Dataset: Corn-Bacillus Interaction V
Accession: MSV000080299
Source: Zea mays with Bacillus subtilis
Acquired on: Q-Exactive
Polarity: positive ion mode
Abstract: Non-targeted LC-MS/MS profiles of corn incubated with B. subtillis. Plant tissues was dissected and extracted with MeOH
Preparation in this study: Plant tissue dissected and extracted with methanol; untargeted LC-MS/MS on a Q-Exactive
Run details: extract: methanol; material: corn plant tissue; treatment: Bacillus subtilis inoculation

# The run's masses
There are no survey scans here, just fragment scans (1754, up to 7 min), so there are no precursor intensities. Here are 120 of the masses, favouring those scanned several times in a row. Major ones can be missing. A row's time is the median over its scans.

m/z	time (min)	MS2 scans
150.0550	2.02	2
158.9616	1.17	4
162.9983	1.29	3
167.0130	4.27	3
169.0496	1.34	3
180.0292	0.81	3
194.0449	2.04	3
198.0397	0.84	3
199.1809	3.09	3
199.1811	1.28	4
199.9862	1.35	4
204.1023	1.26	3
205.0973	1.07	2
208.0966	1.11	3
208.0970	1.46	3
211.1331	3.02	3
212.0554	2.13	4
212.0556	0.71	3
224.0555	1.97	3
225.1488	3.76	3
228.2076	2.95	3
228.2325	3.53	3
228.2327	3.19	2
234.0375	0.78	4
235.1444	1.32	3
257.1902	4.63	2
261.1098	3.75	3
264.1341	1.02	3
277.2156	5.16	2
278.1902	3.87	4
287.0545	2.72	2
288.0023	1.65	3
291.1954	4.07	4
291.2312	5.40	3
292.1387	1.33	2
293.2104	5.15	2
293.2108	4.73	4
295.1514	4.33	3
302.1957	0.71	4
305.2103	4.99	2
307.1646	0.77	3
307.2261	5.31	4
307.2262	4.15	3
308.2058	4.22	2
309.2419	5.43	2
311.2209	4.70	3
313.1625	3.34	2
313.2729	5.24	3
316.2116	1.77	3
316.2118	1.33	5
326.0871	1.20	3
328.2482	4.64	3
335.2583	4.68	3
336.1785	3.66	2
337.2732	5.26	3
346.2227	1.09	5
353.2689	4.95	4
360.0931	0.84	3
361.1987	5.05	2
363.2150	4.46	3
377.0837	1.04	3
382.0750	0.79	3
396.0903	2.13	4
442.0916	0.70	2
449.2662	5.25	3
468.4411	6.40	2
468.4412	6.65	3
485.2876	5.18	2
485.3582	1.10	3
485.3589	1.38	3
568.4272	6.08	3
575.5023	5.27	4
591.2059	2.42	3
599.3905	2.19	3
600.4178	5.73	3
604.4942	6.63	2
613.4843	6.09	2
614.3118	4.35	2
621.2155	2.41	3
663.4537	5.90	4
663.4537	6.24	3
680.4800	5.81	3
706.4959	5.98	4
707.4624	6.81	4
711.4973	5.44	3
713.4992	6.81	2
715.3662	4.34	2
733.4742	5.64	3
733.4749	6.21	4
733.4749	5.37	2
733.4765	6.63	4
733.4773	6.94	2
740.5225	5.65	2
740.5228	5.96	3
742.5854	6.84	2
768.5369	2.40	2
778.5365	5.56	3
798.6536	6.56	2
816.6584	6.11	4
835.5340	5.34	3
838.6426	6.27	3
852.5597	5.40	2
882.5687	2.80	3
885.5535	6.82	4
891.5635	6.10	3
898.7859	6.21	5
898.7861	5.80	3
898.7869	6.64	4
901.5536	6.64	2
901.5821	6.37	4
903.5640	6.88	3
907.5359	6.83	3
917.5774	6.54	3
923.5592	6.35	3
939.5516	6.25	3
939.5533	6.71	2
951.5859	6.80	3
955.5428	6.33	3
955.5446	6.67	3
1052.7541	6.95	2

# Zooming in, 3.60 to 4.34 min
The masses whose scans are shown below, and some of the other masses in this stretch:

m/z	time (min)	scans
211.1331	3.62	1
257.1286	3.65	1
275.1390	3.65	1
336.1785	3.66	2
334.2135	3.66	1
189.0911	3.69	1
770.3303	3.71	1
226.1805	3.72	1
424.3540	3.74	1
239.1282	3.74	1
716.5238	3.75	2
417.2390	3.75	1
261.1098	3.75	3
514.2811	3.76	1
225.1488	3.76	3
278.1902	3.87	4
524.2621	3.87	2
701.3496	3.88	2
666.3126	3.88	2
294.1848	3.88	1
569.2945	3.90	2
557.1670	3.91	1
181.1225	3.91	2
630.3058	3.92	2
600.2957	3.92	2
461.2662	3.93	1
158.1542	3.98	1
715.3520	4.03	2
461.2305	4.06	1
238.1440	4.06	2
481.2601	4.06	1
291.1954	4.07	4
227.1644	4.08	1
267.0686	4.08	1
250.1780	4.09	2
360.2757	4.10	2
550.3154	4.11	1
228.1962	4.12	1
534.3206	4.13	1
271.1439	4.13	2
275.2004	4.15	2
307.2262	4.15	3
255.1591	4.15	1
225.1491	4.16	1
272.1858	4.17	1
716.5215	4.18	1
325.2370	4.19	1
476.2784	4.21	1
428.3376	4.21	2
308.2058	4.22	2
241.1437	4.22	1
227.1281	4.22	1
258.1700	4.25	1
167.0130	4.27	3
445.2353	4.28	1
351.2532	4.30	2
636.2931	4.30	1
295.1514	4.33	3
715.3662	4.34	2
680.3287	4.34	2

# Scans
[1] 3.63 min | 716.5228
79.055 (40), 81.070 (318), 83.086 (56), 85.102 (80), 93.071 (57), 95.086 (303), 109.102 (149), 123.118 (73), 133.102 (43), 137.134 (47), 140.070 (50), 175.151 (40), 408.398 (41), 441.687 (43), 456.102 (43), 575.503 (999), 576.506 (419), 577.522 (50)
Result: PE 34:2, C39H74NO8P, [M+H]+; phosphatidylethanolamine by its class-specific fragments.
Fragment ions: m/z 79.055 C6H7+; m/z 81.070 C6H9+; m/z 83.086 C6H11+; m/z 85.102 C6H13+; m/z 93.071 C7H9+; m/z 95.086 C7H11+; m/z 123.118 C9H15+; m/z 575.503 C37H67O4+; m/z 577.522 C37H69O4+

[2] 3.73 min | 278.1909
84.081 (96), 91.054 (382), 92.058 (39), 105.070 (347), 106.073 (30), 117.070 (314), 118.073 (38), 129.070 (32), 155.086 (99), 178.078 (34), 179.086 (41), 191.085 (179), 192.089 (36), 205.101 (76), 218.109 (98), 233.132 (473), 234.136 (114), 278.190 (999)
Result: Ion formula C20H24N+; adduct and structure open. Estimated probability 1.00. Likely class: Dibenzocycloheptenes.
Fragment ions: m/z 84.081 C5H10N+; m/z 91.054 C7H7+; m/z 105.070 C8H9+; m/z 117.070 C9H9+; m/z 129.070 C10H9+; m/z 155.086 C12H11+; m/z 179.086 C14H11+ (loss of C6H13N); m/z 191.085 C15H11+ (loss of C5H13N); m/z 205.101 C16H13+ (loss of C4H11N); m/z 218.109 C17H14+•; m/z 233.132 C18H17+ (loss of C2H7N); m/z 278.190 precursor

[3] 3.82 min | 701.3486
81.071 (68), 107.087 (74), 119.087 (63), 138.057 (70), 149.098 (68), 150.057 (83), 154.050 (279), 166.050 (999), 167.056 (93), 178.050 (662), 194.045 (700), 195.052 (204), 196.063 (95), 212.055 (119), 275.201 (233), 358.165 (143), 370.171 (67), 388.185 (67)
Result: C41H48F3N4OS+ fits the precursor's mass; [M+H]+ of C41H47F3N4OS. Structure not assigned.
Fragment ions: m/z 81.071 C6H9+; m/z 107.087 C5H12FO+; m/z 119.087 C6H12FO+; m/z 154.050 C5H10F2NS+; m/z 166.050 C6H10F2NS+; m/z 178.050 C7H10F2NS+; m/z 194.045 C7H10F2NOS+; m/z 212.055 C10H7F3N2+•; m/z 275.201 C16H25N3O+•; m/z 358.165 C21H25FNOS+

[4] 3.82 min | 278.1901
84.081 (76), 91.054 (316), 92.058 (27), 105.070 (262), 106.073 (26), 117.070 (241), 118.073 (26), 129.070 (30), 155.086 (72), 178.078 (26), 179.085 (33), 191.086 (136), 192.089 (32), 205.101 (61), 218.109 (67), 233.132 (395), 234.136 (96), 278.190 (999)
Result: Putatively Amitriptyline (C20H23N, [M+H]+): CN(C)CCC=C1c2ccccc2CCc2ccccc21.
Fragment ions: m/z 84.081 C5H10N+; m/z 91.054 C7H7+ benzyl/tropylium; m/z 105.070 C8H9+; m/z 117.070 C9H9+; m/z 129.070 C10H9+; m/z 155.086 C12H11+; m/z 179.085 C14H11+ (loss of C6H13N); m/z 191.086 C15H11+ (loss of C5H13N); m/z 205.101 C16H13+ from *C=C1c2ccccc2CCc2ccccc21; m/z 218.109 C17H14+•; m/z 233.132 C18H17+ (loss of C2H7N); m/z 278.190 precursor

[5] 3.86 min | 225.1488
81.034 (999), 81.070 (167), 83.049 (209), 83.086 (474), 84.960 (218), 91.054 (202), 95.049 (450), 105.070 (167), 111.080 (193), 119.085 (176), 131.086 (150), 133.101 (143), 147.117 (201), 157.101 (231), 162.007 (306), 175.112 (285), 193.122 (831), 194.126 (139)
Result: Likely formula C13H20O3 ([M+H]+, ion C13H21O3+). Estimated probability 0.99.
Ranked candidates for C13H20O3 [M+H]+: methyl 8-(furan-2-yl)octanoate, COC(=O)CCCCCCCc1ccco1, p=0.35; none of these, p=0.65
Fragment ions: m/z 81.034 C5H5O+; m/z 81.070 C6H9+; m/z 83.049 C5H7O+; m/z 83.086 C6H11+; m/z 91.054 C7H7+; m/z 95.049 C6H7O+; m/z 105.070 C8H9+; m/z 111.080 C7H11O+; m/z 119.085 C9H11+; m/z 131.086 C10H11+; m/z 133.101 C10H13+ (loss of C3H8O3); m/z 147.117 C11H15+ (loss of C2H6O3); m/z 157.101 C12H13+; m/z 175.112 C12H15O+; m/z 193.122 C12H17O2+ (loss of CH4O)

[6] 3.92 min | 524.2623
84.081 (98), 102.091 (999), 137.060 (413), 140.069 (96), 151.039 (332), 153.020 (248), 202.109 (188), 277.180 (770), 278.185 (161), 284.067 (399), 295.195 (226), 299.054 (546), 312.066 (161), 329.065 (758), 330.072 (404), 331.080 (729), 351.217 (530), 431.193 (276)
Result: Fragments with one fitting formula: 84.081 C5H10N+. Formula: undetermined. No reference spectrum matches.

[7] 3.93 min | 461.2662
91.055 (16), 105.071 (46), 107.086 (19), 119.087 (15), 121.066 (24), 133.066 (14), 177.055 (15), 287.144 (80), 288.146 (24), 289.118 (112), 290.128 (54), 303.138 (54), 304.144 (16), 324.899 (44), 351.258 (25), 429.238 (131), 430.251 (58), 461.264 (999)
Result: Fragments with one fitting formula: 107.086 C8H11+, 91.055 C7H7+. Formula: undetermined. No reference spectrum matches.

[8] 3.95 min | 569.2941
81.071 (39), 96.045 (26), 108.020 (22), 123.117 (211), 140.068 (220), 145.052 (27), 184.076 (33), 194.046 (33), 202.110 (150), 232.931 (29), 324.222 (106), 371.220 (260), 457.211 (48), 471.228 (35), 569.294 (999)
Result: Tentative composition C27H46NaO11+. This ion alone may not settle the call.

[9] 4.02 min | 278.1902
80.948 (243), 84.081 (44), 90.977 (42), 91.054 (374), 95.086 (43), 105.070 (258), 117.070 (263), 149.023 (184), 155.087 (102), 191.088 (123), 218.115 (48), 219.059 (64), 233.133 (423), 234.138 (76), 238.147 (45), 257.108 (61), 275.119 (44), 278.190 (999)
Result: Ion formula C20H24N+; adduct and structure open. Estimated probability 1.00.
Fragment ions: m/z 84.081 C5H10N+; m/z 91.054 C7H7+; m/z 95.086 C7H11+; m/z 105.070 C8H9+; m/z 117.070 C9H9+; m/z 233.133 C18H17+ (loss of C2H7N); m/z 278.190 precursor

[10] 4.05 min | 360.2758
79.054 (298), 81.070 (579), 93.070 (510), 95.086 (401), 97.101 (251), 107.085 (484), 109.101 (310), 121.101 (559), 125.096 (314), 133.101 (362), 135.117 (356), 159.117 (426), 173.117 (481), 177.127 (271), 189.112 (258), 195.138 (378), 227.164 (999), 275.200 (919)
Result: Likely formula C19H34O5 ([M+NH4]+, ion C19H38NO5+). Estimated probability 0.92.
Fragment ions: m/z 79.054 C6H7+; m/z 81.070 C6H9+; m/z 93.070 C7H9+; m/z 95.086 C7H11+; m/z 97.101 C7H13+; m/z 107.085 C8H11+; m/z 109.101 C8H13+; m/z 121.101 C9H13+; m/z 125.096 C8H13O+; m/z 133.101 C10H13+; m/z 135.117 C10H15+; m/z 159.117 C12H15+; m/z 173.117 C9H17O3+; m/z 177.127 C12H17O+; m/z 189.112 C9H17O4+; m/z 195.138 C12H19O2+; m/z 227.164 C13H23O3+; m/z 275.200 C18H27O2+

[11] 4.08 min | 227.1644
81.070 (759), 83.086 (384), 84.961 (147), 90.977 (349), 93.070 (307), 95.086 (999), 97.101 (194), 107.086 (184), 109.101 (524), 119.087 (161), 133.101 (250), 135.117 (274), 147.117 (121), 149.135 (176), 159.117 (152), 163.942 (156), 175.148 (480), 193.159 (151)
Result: Ion formula C13H23O3+; adduct and structure open. Estimated probability 1.00.
Fragment ions: m/z 81.070 C6H9+; m/z 83.086 C6H11+; m/z 93.070 C7H9+; m/z 95.086 C7H11+; m/z 97.101 C7H13+; m/z 107.086 C8H11+; m/z 109.101 C8H13+; m/z 133.101 C10H13+; m/z 135.117 C10H15+ (loss of C3H8O3); m/z 147.117 C11H15+; m/z 159.117 C12H15+

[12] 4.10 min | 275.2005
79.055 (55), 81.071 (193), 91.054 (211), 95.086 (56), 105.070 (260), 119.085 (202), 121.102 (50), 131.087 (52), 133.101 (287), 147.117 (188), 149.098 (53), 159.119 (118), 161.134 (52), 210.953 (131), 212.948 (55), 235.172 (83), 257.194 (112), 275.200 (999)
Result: Ion formula C18H27O2+; adduct and structure open. Estimated probability 1.00.
Fragment ions: m/z 79.055 C6H7+; m/z 81.071 C6H9+; m/z 91.054 C7H7+; m/z 95.086 C7H11+; m/z 105.070 C8H9+; m/z 119.085 C9H11+; m/z 133.101 C10H13+; m/z 147.117 C11H15+; m/z 275.200 precursor

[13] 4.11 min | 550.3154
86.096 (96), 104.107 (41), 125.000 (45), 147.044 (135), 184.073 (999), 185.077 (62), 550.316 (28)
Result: Ion formula C26H49NO9P+; adduct and structure open. Estimated probability 0.92.
Fragment ions: m/z 86.096 C5H12N+; m/z 104.107 C5H14NO+; m/z 125.000 C2H6O4P+; m/z 147.044 C9H7O2+; m/z 184.073 C5H15NO4P+; m/z 550.316 precursor

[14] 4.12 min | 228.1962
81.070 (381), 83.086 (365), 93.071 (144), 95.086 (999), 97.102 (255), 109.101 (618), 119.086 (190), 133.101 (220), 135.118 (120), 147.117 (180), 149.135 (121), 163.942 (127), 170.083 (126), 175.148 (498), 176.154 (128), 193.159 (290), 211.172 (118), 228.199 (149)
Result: Ion formula C13H26NO2+; adduct and structure open. Estimated probability 1.00.
Fragment ions: m/z 81.070 C6H9+; m/z 83.086 C6H11+; m/z 93.071 C7H9+; m/z 95.086 C7H11+; m/z 97.102 C7H13+; m/z 109.101 C8H13+; m/z 119.086 C9H11+; m/z 133.101 C10H13+; m/z 147.117 C11H15+; m/z 175.148 C13H19+ (loss of 2 H2O + NH3); m/z 193.159 C13H21O+ (loss of H2O + NH3)

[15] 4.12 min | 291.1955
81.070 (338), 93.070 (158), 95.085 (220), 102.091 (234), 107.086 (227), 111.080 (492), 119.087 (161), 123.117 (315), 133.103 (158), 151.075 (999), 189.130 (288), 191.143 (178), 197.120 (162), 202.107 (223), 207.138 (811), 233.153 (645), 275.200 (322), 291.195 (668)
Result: Ion formula C18H27O3+; adduct and structure open. Estimated probability 0.99.
Fragment ions: m/z 81.070 C6H9+; m/z 93.070 C7H9+; m/z 95.085 C7H11+; m/z 107.086 C8H11+; m/z 111.080 C7H11O+; m/z 123.117 C9H15+; m/z 151.075 C9H11O2+; m/z 191.143 C13H19O+; m/z 207.138 C13H19O2+ (loss of C5H8O); m/z 233.153 C15H21O2+ (loss of C3H6O); m/z 291.195 precursor

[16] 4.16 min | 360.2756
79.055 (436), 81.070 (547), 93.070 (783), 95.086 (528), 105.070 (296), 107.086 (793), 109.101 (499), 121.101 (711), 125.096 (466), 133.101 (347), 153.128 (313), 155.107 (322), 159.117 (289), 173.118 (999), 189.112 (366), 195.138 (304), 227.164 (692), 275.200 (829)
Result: Likely formula C19H34O5 ([M+NH4]+, ion C19H38NO5+). Estimated probability 0.92.
Fragment ions: m/z 79.055 C6H7+; m/z 81.070 C6H9+; m/z 93.070 C7H9+; m/z 95.086 C7H11+; m/z 105.070 C8H9+; m/z 107.086 C8H11+; m/z 109.101 C8H13+; m/z 121.101 C9H13+; m/z 125.096 C8H13O+; m/z 133.101 C10H13+; m/z 153.128 C10H17O+; m/z 155.107 C9H15O2+; m/z 159.117 C12H15+; m/z 173.118 C9H17O3+; m/z 189.112 C9H17O4+; m/z 195.138 C12H19O2+; m/z 227.164 C13H23O3+; m/z 275.200 C18H27O2+

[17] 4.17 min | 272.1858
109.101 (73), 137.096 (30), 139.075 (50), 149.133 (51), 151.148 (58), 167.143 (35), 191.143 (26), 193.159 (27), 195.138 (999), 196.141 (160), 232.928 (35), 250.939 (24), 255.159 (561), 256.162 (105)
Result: Likely formula C14H22O4 ([M+NH4]+, ion C14H26NO4+). Estimated probability 0.99.
Ranked candidates for C14H22O4 [M+NH4]+: CCC1(C(C)C)OC(=O)C(=C(C)OC(C)=O)C1C, p=0.17; CC(C)(C)CC(C)(C)C1=CC(=O)OC1CC(=O)O, p=0.06; CCC1(CC)OC(=O)C(=C(C)OC(C)=O)C1(C)C, p=0.05; none of these, p=0.72
Fragment ions: m/z 109.101 C8H13+; m/z 139.075 C8H11O2+; m/z 149.133 C11H17+; m/z 151.148 C11H19+; m/z 195.138 C12H19O2+ (loss of C2H7NO2); m/z 255.159 C14H23O4+ (loss of NH3)

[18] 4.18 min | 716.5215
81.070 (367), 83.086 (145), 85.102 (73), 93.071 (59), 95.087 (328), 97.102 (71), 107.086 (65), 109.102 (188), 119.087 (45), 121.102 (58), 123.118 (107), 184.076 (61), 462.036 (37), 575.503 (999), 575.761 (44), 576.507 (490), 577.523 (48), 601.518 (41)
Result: Ion formula C39H75NO8P+; adduct and structure open. Estimated probability 0.99. Likely class: Glycerophospholipids.
Fragment ions: m/z 81.070 C6H9+; m/z 83.086 C6H11+; m/z 85.102 C6H13+; m/z 93.071 C7H9+; m/z 97.102 C7H13+; m/z 107.086 C8H11+; m/z 121.102 C9H13+; m/z 123.118 C9H15+; m/z 184.076 C12H10NO+; m/z 575.503 C37H67O4+

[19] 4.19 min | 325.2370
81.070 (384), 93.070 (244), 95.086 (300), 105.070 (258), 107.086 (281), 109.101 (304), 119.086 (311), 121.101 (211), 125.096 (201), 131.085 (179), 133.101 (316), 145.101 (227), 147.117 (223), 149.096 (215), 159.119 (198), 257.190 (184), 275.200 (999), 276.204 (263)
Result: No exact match. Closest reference: FA 18:2;O3 ([M+H-H2O]+ 311.2217), shifted by +14.0157 (+CH2). That gives C19H33O4+. Treat the relationship as a lead only.
Fragment ions: m/z 81.070 C6H9+; m/z 93.070 C7H9+; m/z 95.086 C7H11+; m/z 105.070 C8H9+; m/z 107.086 C8H11+; m/z 109.101 C8H13+; m/z 119.086 C9H11+; m/z 121.101 C9H13+; m/z 125.096 C8H13O+; m/z 131.085 C10H11+; m/z 133.101 C10H13+; m/z 145.101 C11H13+; m/z 147.117 C11H15+; m/z 149.096 C10H13O+; m/z 257.190 C18H25O+; m/z 275.200 C18H27O2+

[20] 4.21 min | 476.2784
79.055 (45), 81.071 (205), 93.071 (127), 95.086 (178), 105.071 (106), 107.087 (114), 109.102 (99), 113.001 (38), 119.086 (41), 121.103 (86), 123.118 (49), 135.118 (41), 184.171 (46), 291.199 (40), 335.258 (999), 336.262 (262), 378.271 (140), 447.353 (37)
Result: Lipid: LPE 18:3 (C23H42NO7P, [M+H]+).
Fragment ions: m/z 79.055 C6H7+; m/z 81.071 C6H9+; m/z 93.071 C7H9+; m/z 95.086 C7H11+; m/z 107.087 C8H11+; m/z 119.086 C9H11+; m/z 123.118 C9H15+; m/z 135.118 C10H15+; m/z 335.258 C21H35O3+

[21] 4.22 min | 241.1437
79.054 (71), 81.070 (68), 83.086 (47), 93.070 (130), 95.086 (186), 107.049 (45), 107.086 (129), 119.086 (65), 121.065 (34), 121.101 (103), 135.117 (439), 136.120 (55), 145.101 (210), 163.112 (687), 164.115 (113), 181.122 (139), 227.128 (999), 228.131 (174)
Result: Likely formula C13H20O4 ([M+H]+, ion C13H21O4+). Estimated probability 0.99.
Fragment ions: m/z 79.054 C6H7+; m/z 81.070 C6H9+; m/z 83.086 C6H11+; m/z 93.070 C7H9+; m/z 95.086 C7H11+; m/z 107.049 C7H7O+; m/z 107.086 C8H11+; m/z 119.086 C9H11+; m/z 121.101 C9H13+; m/z 135.117 C10H15+; m/z 145.101 C11H13+; m/z 163.112 C11H15O+ (loss of C2H6O3); m/z 181.122 C11H17O2+ (loss of C2H4O2); m/z 227.128 C12H19O4+ (loss of CH2)

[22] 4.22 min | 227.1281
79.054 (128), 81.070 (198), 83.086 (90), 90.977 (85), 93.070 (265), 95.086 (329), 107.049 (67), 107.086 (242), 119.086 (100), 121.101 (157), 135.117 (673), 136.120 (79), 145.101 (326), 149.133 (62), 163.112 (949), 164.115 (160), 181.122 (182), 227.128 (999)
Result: Ion formula C12H19O4+; adduct and structure open. Estimated probability 1.00.
Fragment ions: m/z 79.054 C6H7+; m/z 81.070 C6H9+; m/z 83.086 C6H11+; m/z 93.070 C7H9+; m/z 95.086 C7H11+; m/z 107.049 C7H7O+; m/z 107.086 C8H11+; m/z 119.086 C9H11+; m/z 121.101 C9H13+; m/z 135.117 C10H15+ (loss of C2H4O4); m/z 145.101 C11H13+; m/z 149.133 C11H17+ (loss of CH2O4); m/z 163.112 C11H15O+ (loss of CH2O2 + H2O); m/z 181.122 C11H17O2+ (loss of CH2O2); m/z 227.128 precursor

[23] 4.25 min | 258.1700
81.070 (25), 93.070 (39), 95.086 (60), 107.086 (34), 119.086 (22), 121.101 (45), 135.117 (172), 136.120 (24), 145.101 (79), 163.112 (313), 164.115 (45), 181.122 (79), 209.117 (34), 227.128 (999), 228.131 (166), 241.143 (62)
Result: Comes out with scan 21, and together they fit one molecule, C13H20O4, as [M+H]+ there and [M+NH4]+ here. So this ion is probably C13H24NO4+.
Fragment ions: m/z 95.086 C7H11+; m/z 121.101 C9H13+; m/z 135.117 C10H15+; m/z 145.101 C11H13+; m/z 163.112 C11H15O+; m/z 181.122 C11H17O2+ (loss of C2H7NO2); m/z 227.128 C12H19O4+ (loss of CH5N); m/z 241.143 C13H21O4+ (loss of NH3)

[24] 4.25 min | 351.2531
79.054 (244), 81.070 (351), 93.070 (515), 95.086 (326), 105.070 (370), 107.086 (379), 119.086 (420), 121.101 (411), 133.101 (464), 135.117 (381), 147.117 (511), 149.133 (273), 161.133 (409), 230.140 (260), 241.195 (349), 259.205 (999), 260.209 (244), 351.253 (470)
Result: Ion formula C21H35O4+; adduct and structure open. Estimated probability 1.00.
Fragment ions: m/z 79.054 C6H7+; m/z 81.070 C6H9+; m/z 93.070 C7H9+; m/z 95.086 C7H11+; m/z 105.070 C8H9+; m/z 107.086 C8H11+; m/z 119.086 C9H11+; m/z 121.101 C9H13+; m/z 133.101 C10H13+; m/z 135.117 C10H15+; m/z 147.117 C11H15+; m/z 149.133 C11H17+; m/z 161.133 C12H17+; m/z 241.195 C18H25+; m/z 259.205 C18H27O+ (loss of C3H8O3); m/z 351.253 precursor

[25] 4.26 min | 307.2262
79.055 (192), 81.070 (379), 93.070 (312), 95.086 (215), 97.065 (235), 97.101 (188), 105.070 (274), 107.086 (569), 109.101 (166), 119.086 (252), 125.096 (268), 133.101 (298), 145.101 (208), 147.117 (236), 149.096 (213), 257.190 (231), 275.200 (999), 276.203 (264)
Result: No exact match. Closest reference: FA 18:2;O3 ([M+H-2H2O]+ 293.2111), shifted by +14.0157 (+CH2). Ion formula C19H31O3+. Suggests one more CH2 (methylated form or homolog). The formula is firmer than the structure.
Fragment ions: m/z 79.055 C6H7+; m/z 81.070 C6H9+; m/z 93.070 C7H9+; m/z 95.086 C7H11+; m/z 97.065 C6H9O+; m/z 97.101 C7H13+; m/z 105.070 C8H9+; m/z 107.086 C8H11+; m/z 109.101 C8H13+; m/z 119.086 C9H11+; m/z 125.096 C8H13O+; m/z 133.101 C10H13+; m/z 145.101 C11H13+; m/z 147.117 C11H15+; m/z 149.096 C10H13O+; m/z 257.190 C18H25O+; m/z 275.200 C18H27O2+ (loss of CH4O)

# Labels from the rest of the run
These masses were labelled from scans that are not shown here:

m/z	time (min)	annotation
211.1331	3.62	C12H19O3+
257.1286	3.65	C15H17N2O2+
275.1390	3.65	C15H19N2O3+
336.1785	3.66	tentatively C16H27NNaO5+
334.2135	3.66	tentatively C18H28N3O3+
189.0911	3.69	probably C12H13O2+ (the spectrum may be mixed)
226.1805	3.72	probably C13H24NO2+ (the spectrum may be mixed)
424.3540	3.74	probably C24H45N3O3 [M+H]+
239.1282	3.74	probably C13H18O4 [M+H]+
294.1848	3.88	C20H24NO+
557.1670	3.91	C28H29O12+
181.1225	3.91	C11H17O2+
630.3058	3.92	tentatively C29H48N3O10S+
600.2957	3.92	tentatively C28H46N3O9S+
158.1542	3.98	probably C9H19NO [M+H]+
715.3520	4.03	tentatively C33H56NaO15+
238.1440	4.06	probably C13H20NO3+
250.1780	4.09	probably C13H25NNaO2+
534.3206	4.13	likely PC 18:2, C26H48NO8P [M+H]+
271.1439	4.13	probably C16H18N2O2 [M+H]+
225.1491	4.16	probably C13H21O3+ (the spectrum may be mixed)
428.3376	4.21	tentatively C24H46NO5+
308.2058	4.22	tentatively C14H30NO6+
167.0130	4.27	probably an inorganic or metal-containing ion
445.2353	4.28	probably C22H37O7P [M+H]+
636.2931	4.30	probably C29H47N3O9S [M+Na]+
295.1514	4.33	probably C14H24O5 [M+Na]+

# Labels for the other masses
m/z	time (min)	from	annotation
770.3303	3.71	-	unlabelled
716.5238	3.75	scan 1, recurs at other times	PE 34:2, C39H74NO8P [M+H]+ (perhaps background, or a peak's tail)
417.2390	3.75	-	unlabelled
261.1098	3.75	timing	probably [M+Na]+ of the molecule that gives 239.1282 (C13H18O4)
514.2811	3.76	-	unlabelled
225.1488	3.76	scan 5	probably C13H20O3 [M+H]+
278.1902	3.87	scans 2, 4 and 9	putatively Amitriptyline, C20H23N [M+H]+
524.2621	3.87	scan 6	unlabelled
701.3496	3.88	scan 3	probably C41H47F3N4OS [M+H]+
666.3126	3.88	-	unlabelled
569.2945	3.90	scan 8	tentatively C27H46NaO11+
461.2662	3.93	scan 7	unlabelled
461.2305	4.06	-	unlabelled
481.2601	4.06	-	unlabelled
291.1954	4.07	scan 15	C18H27O3+
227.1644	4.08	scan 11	C13H23O3+
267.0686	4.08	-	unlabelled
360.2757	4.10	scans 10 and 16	probably C19H34O5 [M+NH4]+
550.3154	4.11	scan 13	C26H49NO9P+
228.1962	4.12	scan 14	C13H26NO2+
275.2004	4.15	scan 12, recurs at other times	C18H27O2+ (perhaps background, or a peak's tail)
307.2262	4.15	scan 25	C19H31O3+
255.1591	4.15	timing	probably [M+H]+ of the molecule that gives 272.1858 (C14H22O4)
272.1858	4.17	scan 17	probably C14H22O4 [M+NH4]+
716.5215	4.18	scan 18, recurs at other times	C39H75NO8P+ (perhaps background, or a peak's tail)
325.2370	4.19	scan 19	C19H33O4+
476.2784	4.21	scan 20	LPE 18:3, C23H42NO7P [M+H]+
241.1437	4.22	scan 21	probably C13H20O4 [M+H]+
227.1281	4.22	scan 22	C12H19O4+
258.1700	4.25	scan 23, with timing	probably [M+NH4]+ of the molecule that gives 241.1437 (C13H20O4)
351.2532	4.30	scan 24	C21H35O4+
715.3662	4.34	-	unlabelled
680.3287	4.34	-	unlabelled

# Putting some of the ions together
- At 3.74 min, 2 masses probably come from one molecule, C13H18O4: 239.1282 [M+H]+ and 261.1098 [M+Na]+.
- At 4.17 min, 2 masses probably come from one molecule, C14H22O4: 272.1858 [M+NH4]+ and 255.1591 [M+H]+.
- At 4.22 min, 2 masses probably come from one molecule, C13H20O4: 241.1437 [M+H]+ and 258.1700 [M+NH4]+.